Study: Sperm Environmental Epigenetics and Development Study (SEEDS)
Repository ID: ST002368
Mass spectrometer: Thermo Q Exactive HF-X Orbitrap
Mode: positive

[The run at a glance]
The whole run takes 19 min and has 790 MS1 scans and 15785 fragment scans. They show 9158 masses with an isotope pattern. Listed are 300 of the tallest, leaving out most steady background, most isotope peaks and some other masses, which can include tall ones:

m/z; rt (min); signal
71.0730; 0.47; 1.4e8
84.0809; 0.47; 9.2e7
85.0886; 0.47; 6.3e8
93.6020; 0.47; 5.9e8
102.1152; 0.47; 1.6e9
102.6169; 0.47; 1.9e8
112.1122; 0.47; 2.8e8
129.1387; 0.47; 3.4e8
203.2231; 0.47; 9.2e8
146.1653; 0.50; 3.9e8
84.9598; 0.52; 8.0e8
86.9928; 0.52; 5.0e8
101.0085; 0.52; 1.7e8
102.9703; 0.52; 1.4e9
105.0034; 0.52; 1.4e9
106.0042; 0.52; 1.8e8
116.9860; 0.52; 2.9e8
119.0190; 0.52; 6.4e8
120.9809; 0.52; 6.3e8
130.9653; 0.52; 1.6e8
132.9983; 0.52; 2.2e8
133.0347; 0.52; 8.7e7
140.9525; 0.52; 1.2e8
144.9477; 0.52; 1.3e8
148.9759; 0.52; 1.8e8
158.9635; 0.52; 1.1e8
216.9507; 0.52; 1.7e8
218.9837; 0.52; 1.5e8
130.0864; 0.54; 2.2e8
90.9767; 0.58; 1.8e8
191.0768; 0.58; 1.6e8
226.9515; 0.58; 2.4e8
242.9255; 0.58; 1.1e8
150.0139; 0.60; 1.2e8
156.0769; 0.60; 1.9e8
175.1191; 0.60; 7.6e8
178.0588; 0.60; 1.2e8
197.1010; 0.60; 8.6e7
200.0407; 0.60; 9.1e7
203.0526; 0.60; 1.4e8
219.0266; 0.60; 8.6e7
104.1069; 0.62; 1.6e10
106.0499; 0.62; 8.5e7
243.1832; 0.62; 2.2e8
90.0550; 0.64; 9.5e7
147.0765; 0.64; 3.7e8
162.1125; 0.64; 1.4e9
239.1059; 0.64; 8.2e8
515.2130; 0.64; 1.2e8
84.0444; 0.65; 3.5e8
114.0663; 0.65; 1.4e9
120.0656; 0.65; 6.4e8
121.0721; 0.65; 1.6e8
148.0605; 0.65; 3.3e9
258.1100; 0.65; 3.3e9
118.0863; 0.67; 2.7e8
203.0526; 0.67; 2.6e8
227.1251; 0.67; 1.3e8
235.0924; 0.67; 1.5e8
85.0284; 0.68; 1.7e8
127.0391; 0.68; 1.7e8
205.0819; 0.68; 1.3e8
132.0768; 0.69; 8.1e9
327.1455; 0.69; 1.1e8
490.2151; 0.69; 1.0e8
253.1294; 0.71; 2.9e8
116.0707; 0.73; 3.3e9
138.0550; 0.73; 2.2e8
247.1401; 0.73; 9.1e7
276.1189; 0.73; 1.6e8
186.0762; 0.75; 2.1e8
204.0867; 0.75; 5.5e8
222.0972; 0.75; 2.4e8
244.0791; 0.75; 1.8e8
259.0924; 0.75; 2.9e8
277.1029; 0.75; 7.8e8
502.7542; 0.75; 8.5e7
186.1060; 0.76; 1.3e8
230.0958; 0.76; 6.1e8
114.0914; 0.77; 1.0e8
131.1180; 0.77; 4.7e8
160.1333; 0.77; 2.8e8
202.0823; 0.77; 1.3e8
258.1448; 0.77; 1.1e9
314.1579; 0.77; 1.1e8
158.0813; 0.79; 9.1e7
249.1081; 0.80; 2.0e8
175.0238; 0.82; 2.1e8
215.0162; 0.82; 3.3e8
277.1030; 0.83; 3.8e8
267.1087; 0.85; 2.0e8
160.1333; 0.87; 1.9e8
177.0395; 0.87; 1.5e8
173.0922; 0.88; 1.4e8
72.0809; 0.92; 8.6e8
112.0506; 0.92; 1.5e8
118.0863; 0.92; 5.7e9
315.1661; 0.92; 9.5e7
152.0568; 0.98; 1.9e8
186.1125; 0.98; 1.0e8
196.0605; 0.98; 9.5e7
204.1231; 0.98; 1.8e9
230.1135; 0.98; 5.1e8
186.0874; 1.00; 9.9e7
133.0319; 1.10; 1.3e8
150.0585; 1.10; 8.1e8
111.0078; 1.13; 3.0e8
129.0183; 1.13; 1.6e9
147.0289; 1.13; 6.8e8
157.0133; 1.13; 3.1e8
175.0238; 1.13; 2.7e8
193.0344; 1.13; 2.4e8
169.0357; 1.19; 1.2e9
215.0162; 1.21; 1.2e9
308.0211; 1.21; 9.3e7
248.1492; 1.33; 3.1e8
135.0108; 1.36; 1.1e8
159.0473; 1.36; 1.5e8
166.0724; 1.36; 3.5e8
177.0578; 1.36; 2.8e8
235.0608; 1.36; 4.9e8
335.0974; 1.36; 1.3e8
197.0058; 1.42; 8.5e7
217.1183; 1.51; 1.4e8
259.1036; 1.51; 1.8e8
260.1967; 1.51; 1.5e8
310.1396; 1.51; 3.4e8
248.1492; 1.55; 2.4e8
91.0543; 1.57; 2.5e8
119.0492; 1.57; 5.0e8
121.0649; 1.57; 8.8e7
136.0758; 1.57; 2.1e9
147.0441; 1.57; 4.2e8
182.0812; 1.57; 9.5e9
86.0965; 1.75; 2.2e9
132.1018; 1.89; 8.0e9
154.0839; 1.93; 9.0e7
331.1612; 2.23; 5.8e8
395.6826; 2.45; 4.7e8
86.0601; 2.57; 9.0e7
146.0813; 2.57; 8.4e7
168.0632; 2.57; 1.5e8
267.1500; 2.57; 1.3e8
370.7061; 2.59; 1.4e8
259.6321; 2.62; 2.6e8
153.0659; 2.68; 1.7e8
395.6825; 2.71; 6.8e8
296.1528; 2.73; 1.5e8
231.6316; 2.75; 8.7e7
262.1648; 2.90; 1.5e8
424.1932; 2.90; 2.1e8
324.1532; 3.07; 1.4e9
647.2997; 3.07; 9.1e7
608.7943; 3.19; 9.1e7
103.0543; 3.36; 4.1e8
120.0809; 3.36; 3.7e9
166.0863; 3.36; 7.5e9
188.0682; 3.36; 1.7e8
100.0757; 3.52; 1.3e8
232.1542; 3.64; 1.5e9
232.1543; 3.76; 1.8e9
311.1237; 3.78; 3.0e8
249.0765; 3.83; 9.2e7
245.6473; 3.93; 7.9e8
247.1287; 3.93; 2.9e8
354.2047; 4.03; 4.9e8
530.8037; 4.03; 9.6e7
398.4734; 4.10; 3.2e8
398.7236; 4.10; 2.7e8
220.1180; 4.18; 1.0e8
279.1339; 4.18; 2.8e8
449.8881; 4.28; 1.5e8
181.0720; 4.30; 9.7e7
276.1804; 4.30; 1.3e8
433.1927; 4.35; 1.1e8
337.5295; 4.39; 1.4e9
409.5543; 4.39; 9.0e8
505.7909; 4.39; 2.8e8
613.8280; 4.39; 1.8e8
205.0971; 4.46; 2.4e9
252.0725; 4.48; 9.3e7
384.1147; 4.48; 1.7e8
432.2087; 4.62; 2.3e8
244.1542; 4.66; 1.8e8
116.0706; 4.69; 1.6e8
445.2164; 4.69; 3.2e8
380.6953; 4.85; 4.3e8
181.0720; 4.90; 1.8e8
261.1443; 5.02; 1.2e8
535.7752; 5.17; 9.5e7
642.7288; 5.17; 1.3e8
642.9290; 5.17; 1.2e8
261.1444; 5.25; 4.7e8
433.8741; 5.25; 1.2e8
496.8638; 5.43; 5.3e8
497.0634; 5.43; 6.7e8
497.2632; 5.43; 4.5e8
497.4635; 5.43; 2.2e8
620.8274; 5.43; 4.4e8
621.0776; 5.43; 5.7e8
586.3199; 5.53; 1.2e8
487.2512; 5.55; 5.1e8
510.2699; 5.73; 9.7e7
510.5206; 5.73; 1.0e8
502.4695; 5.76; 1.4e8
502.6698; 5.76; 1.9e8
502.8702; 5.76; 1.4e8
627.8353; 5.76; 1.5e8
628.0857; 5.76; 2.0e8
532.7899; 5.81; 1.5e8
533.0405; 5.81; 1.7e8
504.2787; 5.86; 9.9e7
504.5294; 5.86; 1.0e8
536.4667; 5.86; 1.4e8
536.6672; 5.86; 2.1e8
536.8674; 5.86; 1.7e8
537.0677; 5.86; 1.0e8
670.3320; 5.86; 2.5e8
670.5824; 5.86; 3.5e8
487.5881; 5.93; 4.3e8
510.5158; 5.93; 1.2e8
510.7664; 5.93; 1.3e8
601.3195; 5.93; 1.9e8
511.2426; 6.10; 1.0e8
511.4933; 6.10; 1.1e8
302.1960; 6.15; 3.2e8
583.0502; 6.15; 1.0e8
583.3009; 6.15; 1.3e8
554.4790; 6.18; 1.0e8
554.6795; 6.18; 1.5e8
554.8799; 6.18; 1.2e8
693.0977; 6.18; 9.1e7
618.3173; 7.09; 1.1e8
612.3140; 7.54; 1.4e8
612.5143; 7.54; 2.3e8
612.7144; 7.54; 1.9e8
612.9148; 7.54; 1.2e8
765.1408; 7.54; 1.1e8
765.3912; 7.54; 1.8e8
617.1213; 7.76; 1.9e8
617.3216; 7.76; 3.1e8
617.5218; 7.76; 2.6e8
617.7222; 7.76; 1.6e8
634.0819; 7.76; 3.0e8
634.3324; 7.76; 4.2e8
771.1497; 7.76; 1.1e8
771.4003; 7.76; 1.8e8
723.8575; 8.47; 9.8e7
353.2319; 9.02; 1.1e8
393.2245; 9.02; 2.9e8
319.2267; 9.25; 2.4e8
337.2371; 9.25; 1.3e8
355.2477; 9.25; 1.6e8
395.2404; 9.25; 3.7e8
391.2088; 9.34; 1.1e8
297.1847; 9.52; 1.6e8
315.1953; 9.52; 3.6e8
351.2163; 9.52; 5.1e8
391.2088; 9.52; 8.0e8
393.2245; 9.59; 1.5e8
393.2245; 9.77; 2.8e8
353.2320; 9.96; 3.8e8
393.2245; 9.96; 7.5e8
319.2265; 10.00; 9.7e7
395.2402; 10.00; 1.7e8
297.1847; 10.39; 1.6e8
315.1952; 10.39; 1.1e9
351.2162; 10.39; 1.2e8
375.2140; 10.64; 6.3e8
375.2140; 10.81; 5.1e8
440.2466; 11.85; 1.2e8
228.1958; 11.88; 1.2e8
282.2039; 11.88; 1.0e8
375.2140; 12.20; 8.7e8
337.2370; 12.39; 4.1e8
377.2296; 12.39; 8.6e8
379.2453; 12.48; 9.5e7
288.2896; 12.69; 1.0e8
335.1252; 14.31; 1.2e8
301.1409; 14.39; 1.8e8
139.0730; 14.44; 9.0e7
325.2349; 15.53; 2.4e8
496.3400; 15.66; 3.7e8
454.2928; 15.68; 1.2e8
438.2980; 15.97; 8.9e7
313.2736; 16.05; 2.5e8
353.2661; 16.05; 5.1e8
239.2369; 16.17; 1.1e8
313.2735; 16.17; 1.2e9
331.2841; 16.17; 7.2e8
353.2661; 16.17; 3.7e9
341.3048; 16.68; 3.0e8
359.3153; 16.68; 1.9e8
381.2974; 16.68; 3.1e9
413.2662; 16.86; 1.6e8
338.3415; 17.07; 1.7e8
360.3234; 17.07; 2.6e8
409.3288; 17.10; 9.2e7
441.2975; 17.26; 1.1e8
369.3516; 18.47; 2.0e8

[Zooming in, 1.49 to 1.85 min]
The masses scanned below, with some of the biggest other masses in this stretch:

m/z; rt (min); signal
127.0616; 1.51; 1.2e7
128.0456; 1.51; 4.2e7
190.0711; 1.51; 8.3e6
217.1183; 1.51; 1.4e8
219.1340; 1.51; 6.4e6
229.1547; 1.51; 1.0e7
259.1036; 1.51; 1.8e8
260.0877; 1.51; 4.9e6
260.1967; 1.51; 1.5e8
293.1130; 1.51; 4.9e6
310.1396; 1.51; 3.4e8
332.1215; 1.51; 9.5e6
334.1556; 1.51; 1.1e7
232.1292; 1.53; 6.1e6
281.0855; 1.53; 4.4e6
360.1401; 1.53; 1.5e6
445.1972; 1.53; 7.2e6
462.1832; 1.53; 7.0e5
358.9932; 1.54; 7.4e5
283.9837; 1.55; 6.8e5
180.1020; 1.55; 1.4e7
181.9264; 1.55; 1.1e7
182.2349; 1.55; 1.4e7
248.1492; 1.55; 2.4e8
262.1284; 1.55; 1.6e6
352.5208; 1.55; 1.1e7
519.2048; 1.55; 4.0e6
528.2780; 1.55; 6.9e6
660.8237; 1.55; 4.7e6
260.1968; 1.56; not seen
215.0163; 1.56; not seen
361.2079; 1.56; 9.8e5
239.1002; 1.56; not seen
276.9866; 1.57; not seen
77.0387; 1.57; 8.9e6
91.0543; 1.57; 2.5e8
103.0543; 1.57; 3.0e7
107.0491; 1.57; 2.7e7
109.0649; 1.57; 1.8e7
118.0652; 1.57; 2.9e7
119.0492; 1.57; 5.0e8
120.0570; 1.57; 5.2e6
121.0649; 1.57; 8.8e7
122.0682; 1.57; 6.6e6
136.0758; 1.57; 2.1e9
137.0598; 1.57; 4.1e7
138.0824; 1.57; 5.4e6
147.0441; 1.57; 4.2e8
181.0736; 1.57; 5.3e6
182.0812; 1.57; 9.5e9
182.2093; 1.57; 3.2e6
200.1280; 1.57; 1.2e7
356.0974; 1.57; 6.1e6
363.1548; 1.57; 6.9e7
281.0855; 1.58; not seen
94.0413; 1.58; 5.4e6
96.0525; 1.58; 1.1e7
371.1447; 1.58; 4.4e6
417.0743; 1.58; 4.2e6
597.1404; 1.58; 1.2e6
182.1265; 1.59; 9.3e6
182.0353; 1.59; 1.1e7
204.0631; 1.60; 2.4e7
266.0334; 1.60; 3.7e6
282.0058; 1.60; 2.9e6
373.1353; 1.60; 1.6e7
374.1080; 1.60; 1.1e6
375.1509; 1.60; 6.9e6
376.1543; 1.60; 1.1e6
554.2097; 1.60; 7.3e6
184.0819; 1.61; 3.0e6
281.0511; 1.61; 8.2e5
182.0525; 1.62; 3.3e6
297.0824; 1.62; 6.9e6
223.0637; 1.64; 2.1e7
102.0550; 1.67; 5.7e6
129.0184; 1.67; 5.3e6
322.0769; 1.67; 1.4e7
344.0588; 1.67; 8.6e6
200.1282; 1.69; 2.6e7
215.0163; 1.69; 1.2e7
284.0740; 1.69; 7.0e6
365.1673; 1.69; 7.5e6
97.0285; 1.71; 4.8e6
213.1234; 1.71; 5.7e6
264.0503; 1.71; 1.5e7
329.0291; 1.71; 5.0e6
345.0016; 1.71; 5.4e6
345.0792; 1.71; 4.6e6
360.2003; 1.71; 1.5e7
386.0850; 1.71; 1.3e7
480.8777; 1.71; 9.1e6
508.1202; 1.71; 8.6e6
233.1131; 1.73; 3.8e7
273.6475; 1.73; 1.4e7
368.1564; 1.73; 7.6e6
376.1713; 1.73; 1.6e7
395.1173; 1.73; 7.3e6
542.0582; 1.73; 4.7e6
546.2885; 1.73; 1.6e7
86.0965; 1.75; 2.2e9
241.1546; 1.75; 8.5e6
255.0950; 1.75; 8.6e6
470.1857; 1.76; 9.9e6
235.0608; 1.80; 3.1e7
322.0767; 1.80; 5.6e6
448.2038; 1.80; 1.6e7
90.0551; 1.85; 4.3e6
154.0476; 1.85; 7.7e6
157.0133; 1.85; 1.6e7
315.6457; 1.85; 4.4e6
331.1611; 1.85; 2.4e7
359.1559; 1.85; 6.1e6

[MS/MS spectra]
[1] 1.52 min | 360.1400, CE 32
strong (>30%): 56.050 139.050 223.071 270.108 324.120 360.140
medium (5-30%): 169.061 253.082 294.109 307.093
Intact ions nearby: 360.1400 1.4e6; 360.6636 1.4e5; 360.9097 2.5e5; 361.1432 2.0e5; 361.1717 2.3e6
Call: Composition C14H22N3O8+; not identified further.
Assigned peaks: m/z 360.140 C14H22N3O8+ precursor; m/z 324.120 C14H18N3O6+ loss of 2 H2O; m/z 307.093 C14H15N2O6+ loss of 2 H2O + NH3; m/z 294.109 C13H16N3O5+; m/z 270.108 C11H16N3O5+ loss of C3H6O3; m/z 253.082 C11H13N2O5+; m/z 223.071 C10H11N2O4+; m/z 169.061 C7H9N2O3+; m/z 139.050 C6H7N2O2+; m/z 56.050 C3H6N+

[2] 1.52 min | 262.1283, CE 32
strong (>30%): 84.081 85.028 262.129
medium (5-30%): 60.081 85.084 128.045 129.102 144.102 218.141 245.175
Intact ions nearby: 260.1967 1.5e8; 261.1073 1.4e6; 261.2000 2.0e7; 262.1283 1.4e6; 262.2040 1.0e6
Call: A weak lead: CAR 4:1;O2, C11H19NO6, [M+H]+. The spectrum may be mixed.
Assigned peaks: m/z 262.129 C11H20NO6+ precursor; m/z 144.102 C7H14NO2+; m/z 85.028 C4H5O2+; m/z 84.081 C5H10N+; m/z 60.081 C3H10N+

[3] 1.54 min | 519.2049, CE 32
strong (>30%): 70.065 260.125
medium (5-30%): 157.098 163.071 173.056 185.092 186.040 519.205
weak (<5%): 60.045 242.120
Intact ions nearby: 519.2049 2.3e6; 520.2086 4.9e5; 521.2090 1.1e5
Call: By mass alone: 173.056 C6H9N2O4+, 157.098 C7H13N2O2+, 70.065 C4H8N+. Often a marker: 70.065 (proline immonium); isomers are possible. No formula scored well. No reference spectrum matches.

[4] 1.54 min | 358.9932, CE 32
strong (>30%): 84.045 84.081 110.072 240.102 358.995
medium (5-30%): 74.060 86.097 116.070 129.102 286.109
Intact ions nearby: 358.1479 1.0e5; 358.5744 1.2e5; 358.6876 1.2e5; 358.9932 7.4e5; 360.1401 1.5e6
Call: By mass alone: 129.102 C6H13N2O+, 116.070 C5H10NO2+, 110.072 C5H8N3+, 86.097 C5H12N+, 84.081 C5H10N+, 84.045 C4H6NO+, 74.060 C3H8NO+. Often a marker: 110.072 (histidine immonium), 86.097 (leucine or isoleucine immonium), 84.081 (lysine or pipecolate immonium); isomers are possible. No formula scored well. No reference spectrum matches.

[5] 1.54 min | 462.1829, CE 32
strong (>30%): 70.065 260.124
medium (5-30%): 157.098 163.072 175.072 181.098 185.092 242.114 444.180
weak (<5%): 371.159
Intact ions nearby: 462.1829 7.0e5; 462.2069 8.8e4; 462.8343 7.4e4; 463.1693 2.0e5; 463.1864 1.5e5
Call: By mass alone: 157.098 C7H13N2O2+, 70.065 C4H8N+. Often a marker: 70.065 (proline immonium); isomers are possible. No formula scored well. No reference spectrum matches.

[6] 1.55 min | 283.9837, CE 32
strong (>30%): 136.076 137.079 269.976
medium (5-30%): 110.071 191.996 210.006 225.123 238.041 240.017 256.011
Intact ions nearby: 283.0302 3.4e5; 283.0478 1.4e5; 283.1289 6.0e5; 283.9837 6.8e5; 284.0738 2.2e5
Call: No formula scored well. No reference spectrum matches.

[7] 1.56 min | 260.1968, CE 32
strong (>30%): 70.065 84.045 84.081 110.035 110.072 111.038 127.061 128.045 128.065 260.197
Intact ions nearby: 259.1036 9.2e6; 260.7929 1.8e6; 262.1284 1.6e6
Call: Tentatively H-Lys-Leu-OH, CC(C)CC(NC(=O)C(N)CCCCN)C(=O)O or a related isomer (C12H25N3O3, [M+H]+). A better scan would help confirm this.
Assigned peaks: m/z 260.197 C12H26N3O3+ precursor; m/z 128.045 C4H6N3O2+; m/z 110.072 C5H8N3+; m/z 110.035 C4H4N3O+; m/z 84.081 C5H10N+; m/z 84.045 C4H6NO+; m/z 70.065 C4H8N+

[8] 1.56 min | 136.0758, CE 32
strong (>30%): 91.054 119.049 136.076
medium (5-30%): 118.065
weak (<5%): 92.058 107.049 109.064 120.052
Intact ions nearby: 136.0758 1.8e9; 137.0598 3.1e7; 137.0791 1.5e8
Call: Composition C8H10NO+; not identified further. Possibly formed in the source.
Assigned peaks: m/z 136.076 C8H10NO+ precursor; m/z 119.049 C8H7O+ loss of NH3; m/z 118.065 C8H8N+ loss of H2O; m/z 91.054 C7H7+ loss of CH3NO

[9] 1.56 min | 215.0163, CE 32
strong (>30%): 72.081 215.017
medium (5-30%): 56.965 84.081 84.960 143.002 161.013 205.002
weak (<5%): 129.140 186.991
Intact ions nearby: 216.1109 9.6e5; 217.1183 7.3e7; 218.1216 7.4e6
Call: Reads as inorganic or metal-containing ion. A better scan would help confirm this.

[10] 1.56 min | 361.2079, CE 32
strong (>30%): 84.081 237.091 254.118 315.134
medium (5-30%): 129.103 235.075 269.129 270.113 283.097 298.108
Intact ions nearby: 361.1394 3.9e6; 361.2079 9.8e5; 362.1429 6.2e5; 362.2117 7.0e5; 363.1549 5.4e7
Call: By mass alone: 129.103 C6H13N2O+, 84.081 C5H10N+. Often a marker: 84.081 (lysine or pipecolate immonium); isomers are possible. No formula scored well. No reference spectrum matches. The spectrum may be mixed.

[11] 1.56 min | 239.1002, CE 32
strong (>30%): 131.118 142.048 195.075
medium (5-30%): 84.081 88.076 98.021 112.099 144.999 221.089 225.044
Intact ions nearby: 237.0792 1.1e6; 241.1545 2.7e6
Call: By mass alone: 131.118 C6H15N2O+, 88.076 C4H10NO+, 84.081 C5H10N+. Tentative formulas, best first: C9H16N2NaO4+ 0.14. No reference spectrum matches.

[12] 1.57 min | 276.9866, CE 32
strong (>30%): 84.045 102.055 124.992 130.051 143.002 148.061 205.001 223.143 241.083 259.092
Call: No formula scored well. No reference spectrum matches.

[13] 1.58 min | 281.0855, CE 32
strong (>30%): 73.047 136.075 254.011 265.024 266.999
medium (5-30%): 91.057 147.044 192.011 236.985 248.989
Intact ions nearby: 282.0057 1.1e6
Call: Composition C9H14N4NaO5+; not identified further. Another ion of the same compound would help confirm this. Much of the strong signal is not assigned to this ion.

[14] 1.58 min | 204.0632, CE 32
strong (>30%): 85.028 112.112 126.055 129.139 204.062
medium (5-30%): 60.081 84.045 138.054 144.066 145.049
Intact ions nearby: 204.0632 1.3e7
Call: Composition C9H11NNaO3+; not identified further. Another ion of the same compound would help confirm this.
Assigned peaks: m/z 204.062 C9H11NNaO3+ precursor; m/z 145.049 C7H8NNaO+•; m/z 144.066 C6H10NO3+ loss of C3HNa; m/z 138.054 C7H8NO2+ loss of C2H3NaO; m/z 126.055 C6H8NO2+ loss of C3H3NaO; m/z 85.028 C4H5O2+; m/z 84.045 C4H6NO+

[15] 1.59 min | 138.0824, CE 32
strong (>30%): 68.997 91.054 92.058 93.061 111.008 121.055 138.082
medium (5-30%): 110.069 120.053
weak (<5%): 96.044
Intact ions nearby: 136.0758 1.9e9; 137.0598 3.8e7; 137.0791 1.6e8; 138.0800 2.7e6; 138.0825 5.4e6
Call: Composition C8H10NO+; not identified further. The selected precursor is its M+2 isotope peak. The spectrum may be mixed.

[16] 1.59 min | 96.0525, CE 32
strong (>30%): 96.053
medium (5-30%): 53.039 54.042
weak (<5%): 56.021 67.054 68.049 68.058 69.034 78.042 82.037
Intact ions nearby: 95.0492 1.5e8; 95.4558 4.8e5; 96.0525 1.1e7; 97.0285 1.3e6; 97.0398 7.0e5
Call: Composition C6H7O+; not identified further. The selected precursor is its M+1 isotope peak.

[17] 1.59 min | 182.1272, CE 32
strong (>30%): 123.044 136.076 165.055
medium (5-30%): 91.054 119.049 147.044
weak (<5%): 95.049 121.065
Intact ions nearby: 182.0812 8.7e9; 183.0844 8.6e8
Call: By mass alone: 136.076 C8H10NO+, 91.054 C7H7+. Often a marker: 136.076 (tyrosine immonium); isomers are possible. No formula scored well. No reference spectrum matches. The spectrum may be mixed.

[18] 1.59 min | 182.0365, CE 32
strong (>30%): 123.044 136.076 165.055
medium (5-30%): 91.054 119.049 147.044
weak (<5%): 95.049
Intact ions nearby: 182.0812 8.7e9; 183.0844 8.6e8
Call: By mass alone: 91.054 C7H7+. No formula scored well. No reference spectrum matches. The spectrum may be mixed.

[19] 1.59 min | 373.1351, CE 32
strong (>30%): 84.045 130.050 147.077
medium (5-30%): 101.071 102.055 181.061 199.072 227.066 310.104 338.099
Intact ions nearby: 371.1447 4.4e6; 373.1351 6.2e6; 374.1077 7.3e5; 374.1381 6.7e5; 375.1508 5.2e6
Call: Ion C14H21N4O8+, likely [M+H]+ of C14H20N4O8; structure open.
Candidates, with the chance of each: NC(=O)CCC(NC(=O)C(CC(=O)O)NC(=O)C1CCC(=O)N1)C(=O)O as [M+H]+ (in silico) (8%); Glu-Asp-Gln, NC(=O)CCC(NC(=O)C(CC(=O)O)NC(=O)C(N)CCC(=O)O)C(=O)O as [M+H-H2O]+ (6%); something else (86%)
Assigned peaks: m/z 338.099 C14H16N3O7+ loss of H2O + NH3; m/z 310.104 C13H16N3O6+ loss of CH5NO2; m/z 227.066 C9H11N2O5+; m/z 199.072 C8H11N2O4+; m/z 181.061 C8H9N2O3+; m/z 147.077 C5H11N2O3+; m/z 130.050 C5H8NO3+; m/z 102.055 C4H8NO2+; m/z 101.071 C4H9N2O+; m/z 84.045 C4H6NO+

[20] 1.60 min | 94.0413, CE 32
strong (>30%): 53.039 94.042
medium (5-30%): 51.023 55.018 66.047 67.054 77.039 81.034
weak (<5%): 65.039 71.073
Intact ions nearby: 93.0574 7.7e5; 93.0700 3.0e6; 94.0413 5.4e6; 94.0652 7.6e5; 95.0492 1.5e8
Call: Losses from the precursor: CO to 66.047. By mass alone: 81.034 C5H5O+, 77.039 C6H5+, 55.018 C3H3O+, 53.039 C4H5+, 51.023 C4H3+. No formula scored well. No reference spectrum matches.

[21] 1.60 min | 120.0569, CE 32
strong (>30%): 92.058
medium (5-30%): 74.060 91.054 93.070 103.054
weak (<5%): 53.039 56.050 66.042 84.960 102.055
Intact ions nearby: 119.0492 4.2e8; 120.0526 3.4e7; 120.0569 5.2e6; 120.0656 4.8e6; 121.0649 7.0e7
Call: By mass alone: 103.054 C8H7+, 91.054 C7H7+. Often a marker: 91.054 (benzyl or tropylium); isomers are possible. No formula scored well. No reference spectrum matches. The spectrum may be mixed.

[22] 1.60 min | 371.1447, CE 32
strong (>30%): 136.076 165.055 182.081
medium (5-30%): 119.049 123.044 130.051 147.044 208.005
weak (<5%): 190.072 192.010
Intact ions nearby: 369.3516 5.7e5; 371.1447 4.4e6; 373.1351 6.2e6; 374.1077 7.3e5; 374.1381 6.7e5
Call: Tentative formulas, best first: C16H23N2O8+ 0.68. If right, neutral C16H22N2O8, [M+H]+. Assuming C16H23N2O8+: assigned product ions: 182.081 C9H12NO3+, 165.055 C9H9O3+, 147.044 C9H7O2+, 136.076 C8H10NO+, 130.051 C5H8NO3+, 123.044 C7H7O2+, 119.049 C8H7O+. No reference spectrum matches.

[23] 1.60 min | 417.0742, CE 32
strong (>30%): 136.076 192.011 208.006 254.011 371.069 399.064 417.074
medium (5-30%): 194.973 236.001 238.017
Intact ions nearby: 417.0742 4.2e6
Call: Reads as iron adduct ion (FeC18H21N2O6+).

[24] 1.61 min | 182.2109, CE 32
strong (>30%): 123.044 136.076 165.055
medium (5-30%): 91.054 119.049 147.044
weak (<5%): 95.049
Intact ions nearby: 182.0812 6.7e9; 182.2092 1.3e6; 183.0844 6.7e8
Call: No formula scored well. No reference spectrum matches. The spectrum may be mixed.

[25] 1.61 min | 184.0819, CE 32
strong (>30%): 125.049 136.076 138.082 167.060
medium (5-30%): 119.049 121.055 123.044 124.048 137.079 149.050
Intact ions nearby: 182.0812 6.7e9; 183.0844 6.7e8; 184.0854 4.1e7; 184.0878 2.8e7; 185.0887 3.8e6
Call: No formula scored well. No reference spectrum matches. The spectrum may be mixed.

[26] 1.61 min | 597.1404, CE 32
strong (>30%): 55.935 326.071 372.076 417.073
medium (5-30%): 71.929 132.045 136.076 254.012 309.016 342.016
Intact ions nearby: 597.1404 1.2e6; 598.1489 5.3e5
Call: By mass alone: 136.076 C8H10NO+. Often a marker: 136.076 (tyrosine immonium); isomers are possible. No formula scored well. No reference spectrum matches.

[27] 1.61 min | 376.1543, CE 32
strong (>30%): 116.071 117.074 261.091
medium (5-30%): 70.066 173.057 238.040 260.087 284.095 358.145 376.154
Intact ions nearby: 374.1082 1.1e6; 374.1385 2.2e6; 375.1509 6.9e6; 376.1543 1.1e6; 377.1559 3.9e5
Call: Composition C14H23N4O8+; not identified further. The selected precursor is its M+1 isotope peak.

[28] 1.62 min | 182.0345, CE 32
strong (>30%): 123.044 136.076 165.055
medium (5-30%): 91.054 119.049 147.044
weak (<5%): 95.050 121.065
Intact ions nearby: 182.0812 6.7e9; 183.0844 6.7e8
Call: No formula scored well. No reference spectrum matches. The spectrum may be mixed.

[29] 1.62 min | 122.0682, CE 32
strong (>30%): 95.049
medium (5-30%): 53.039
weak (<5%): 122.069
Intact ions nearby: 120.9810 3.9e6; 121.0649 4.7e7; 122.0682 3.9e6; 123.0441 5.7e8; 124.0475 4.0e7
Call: Composition C8H9O+; not identified further. The selected precursor is its M+1 isotope peak.

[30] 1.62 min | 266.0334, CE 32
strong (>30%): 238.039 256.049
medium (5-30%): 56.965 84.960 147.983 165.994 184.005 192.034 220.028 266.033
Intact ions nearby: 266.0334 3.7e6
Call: Reads as calcium adduct ion (CaC10H12NO5+).

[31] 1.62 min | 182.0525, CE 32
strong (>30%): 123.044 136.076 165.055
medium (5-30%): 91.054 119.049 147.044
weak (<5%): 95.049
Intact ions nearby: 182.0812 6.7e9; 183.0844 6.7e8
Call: By mass alone: 136.076 C8H10NO+. Often a marker: 136.076 (tyrosine immonium); isomers are possible. No formula scored well. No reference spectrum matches. The spectrum may be mixed.

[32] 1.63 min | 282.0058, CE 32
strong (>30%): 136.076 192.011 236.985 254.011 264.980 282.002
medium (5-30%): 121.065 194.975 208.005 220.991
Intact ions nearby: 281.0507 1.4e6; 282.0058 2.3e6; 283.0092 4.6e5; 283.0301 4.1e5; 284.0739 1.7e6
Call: Reads as iron adduct ion (FeC10H12NO5+).

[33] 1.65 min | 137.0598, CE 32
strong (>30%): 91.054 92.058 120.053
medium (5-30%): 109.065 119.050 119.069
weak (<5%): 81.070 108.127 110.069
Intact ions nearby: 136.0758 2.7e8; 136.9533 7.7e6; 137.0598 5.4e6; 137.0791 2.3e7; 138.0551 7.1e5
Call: Ion C8H9O2+, likely [M+H]+ of C8H8O2; structure open. Much of the strong signal is not assigned to this ion. The spectrum may be mixed.

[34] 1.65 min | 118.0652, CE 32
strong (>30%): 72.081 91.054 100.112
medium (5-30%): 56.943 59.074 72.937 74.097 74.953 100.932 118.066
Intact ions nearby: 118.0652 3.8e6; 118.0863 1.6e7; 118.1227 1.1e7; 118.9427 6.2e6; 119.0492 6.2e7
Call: Comes out with scan 8, and together they fit one molecule, C8H9NO, as [M+H]+ there and [M+H-H2O]+ here. The ion is then C8H8N+.

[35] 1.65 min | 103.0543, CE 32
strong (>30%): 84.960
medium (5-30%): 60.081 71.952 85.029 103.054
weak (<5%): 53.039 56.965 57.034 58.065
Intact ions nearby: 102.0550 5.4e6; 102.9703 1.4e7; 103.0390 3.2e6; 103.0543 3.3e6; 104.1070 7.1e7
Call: Composition C8H7+; not identified further. A better scan would help confirm this. Much of the strong signal is not assigned to this ion. The spectrum may be mixed.

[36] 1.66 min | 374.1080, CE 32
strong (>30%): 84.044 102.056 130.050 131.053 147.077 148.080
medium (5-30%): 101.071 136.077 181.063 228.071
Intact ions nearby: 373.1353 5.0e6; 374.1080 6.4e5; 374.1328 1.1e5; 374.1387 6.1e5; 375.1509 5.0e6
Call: By mass alone: 147.077 C5H11N2O3+, 130.050 C5H8NO3+, 102.056 C4H8NO2+, 101.071 C4H9N2O+, 84.044 C4H6NO+. Often a marker: 84.044 (glutamate or glutamine fragment); isomers are possible. No formula scored well. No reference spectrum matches. The spectrum may be mixed.

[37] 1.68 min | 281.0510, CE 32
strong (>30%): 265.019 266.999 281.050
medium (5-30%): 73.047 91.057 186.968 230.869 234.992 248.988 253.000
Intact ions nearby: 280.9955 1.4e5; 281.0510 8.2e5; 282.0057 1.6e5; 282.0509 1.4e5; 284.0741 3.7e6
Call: Reads as siloxane background ion.

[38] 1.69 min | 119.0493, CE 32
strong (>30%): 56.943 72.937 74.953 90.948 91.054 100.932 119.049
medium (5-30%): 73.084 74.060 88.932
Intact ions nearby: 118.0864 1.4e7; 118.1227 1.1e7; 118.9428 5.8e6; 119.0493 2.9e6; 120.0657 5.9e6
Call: Comes out with scan 33, and together they fit one molecule, C8H8O2, as [M+H]+ there and [M+H-H2O]+ here. The ion is then C8H7O+.

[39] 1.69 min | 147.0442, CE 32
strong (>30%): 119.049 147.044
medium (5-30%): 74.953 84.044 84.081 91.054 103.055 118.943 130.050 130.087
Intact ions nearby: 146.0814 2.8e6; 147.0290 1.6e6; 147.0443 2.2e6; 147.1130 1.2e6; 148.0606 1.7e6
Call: Losses from the precursor: CO to 119.049. By mass alone: 103.055 C8H7+, 91.054 C7H7+, 84.081 C5H10N+, 84.044 C4H6NO+. Often a marker: 91.054 (benzyl or tropylium), 84.081 (lysine or pipecolate immonium); isomers are possible. No formula scored well. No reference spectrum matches. The spectrum may be mixed.

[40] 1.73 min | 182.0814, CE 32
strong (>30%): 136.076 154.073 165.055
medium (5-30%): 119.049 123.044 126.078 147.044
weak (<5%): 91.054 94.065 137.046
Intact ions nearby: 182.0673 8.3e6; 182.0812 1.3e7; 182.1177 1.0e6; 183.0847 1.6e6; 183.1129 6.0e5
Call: Composition C9H12NO3+; not identified further.
Assigned peaks: m/z 165.055 C9H9O3+ loss of NH3; m/z 147.044 C9H7O2+ loss of H2O + NH3; m/z 136.076 C8H10NO+ loss of CH2O2; m/z 123.044 C7H7O2+ loss of C2H5NO; m/z 119.049 C8H7O+ loss of CH5NO2

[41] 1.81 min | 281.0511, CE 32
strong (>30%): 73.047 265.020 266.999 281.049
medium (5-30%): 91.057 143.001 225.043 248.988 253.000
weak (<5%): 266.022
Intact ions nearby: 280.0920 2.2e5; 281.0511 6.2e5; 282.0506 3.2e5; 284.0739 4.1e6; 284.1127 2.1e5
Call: Reads as siloxane background ion.

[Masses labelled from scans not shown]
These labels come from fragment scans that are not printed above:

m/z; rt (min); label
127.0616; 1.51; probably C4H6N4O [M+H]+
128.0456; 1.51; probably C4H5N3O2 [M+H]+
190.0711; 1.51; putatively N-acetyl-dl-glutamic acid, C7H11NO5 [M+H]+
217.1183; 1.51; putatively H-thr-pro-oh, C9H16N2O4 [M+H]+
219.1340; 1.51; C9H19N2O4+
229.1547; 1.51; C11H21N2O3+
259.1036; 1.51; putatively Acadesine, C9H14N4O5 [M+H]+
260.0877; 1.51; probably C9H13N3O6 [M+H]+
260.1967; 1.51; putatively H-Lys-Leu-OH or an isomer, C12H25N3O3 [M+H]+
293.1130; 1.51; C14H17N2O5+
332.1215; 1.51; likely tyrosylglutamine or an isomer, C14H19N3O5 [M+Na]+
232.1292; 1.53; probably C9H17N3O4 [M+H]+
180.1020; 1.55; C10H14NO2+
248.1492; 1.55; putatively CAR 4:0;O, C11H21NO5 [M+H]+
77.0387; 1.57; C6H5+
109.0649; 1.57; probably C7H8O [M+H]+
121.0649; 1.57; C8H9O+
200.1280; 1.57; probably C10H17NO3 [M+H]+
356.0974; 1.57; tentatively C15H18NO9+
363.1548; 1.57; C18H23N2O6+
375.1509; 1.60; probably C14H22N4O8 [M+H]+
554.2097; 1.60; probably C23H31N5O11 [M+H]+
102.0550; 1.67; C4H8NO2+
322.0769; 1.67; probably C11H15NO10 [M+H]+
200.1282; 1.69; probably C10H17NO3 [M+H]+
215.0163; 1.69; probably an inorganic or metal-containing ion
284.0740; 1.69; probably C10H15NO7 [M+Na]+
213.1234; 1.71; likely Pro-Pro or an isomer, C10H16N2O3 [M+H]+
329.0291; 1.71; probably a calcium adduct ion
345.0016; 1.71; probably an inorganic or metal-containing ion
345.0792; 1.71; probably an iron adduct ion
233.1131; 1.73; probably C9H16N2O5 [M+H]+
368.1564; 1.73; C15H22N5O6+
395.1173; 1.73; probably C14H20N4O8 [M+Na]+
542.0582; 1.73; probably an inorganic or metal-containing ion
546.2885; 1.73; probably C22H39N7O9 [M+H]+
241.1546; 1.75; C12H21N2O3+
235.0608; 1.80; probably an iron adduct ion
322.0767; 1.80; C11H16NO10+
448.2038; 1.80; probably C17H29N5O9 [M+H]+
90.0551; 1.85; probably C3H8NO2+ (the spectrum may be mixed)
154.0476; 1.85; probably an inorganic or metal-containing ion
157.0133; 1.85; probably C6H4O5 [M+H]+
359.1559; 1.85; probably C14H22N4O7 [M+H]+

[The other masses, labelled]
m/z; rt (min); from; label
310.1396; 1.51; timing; probably [M+H]+ of the molecule that gives 332.1215 (likely tyrosylglutamine or an isomer)
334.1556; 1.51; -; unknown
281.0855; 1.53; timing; probably [M+Na]+ of the molecule that gives 259.1036 (putatively Acadesine)
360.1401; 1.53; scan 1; C14H22N3O8+
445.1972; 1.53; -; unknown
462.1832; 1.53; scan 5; unknown
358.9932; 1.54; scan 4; unknown
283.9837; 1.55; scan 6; unknown
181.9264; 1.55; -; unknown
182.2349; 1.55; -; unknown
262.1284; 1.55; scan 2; tentatively CAR 4:1;O2, C11H19NO6 [M+H]+ (the spectrum may be mixed)
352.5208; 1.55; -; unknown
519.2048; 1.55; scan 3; unknown
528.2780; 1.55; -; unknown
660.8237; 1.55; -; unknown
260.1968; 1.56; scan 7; tentatively H-Lys-Leu-OH or an isomer, C12H25N3O3 [M+H]+ (not in the survey scan, so doubtful)
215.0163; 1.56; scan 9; probably an inorganic or metal-containing ion (not in the survey scan, so doubtful)
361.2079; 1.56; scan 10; unknown
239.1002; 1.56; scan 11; unknown
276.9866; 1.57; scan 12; unknown
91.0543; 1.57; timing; probably [M+H-H2O]+ of the molecule that gives 109.0649 (C7H8O)
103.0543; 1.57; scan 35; probably C8H7+ (the spectrum may be mixed)
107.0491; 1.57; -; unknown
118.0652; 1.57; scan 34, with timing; probably [M+H-H2O]+ of the molecule that gives 136.0758 (C8H9NO)
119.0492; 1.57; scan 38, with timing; probably [M+H-H2O]+ of the molecule that gives 137.0598 (C8H8O2)
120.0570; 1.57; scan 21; unknown
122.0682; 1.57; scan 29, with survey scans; probably an isotope peak of 121.0649
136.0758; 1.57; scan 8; C8H10NO+, which with 118.0652 fits [M+H]+ of C8H9NO
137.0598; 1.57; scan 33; probably C8H8O2 [M+H]+ (the spectrum may be mixed)
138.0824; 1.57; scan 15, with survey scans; probably an isotope peak of 136.0758
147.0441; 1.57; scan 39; unknown
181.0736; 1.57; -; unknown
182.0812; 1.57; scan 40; C9H12NO3+
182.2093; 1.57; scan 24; unknown
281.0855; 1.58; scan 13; probably C9H14N4NaO5+ (the spectrum may be mixed) (not in the survey scan, so doubtful)
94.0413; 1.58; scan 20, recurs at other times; unknown (perhaps background, or a peak's tail)
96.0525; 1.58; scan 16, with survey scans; probably an isotope peak of 95.0492
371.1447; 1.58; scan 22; unknown
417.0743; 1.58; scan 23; probably an iron adduct ion
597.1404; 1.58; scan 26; unknown
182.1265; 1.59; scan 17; unknown
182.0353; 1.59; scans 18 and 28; unknown
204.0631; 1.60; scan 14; probably C9H11NNaO3+
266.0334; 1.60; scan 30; probably a calcium adduct ion
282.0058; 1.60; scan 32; probably an iron adduct ion
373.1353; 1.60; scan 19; probably C14H20N4O8 [M+H]+
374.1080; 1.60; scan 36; unknown
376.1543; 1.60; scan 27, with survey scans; probably an isotope peak of 375.1509
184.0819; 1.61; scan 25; unknown
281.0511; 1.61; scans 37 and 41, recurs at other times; probably a siloxane background ion (perhaps background, or a peak's tail)
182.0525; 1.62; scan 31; unknown
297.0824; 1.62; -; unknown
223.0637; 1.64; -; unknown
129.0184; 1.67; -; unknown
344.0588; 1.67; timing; probably [M+Na]+ of the molecule that gives 322.0769 (C11H15NO10)
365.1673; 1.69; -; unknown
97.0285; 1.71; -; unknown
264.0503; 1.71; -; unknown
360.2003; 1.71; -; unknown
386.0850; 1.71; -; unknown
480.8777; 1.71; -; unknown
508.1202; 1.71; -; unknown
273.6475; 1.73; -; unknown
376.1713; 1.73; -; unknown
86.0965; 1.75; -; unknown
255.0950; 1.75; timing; probably [M+Na]+ of the molecule that gives 233.1131 (C9H16N2O5)
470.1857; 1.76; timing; probably [M+Na]+ of the molecule that gives 448.2038 (C17H29N5O9)
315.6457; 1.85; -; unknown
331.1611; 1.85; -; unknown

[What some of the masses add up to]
- At 1.51 min, 2 masses probably come from one molecule, putatively Acadesine (C9H14N4O5): 259.1036 [M+H]+ and 281.0855 [M+Na]+.
- At 1.51 min, 2 masses probably come from one molecule, likely tyrosylglutamine or an isomer (C14H19N3O5): 332.1215 [M+Na]+ and 310.1396 [M+H]+.
- At 1.57 min, 2 masses probably come from one molecule, C8H8O2: 137.0598 [M+H]+ and 119.0492 [M+H-H2O]+.
- At 1.57 min, 2 masses probably come from one molecule, C7H8O: 109.0649 [M+H]+ and 91.0543 [M+H-H2O]+.
- At 1.57 min, 2 masses probably come from one molecule, C8H9NO: 136.0758 [M+H]+ and 118.0652 [M+H-H2O]+.
- At 1.67 min, 2 masses probably come from one molecule, C11H15NO10: 322.0769 [M+H]+ and 344.0588 [M+Na]+.
- At 1.73 min, 2 masses probably come from one molecule, C9H16N2O5: 233.1131 [M+H]+ and 255.0950 [M+Na]+.
- At 1.80 min, 2 masses probably come from one molecule, C17H29N5O9: 448.2038 [M+H]+ and 470.1857 [M+Na]+.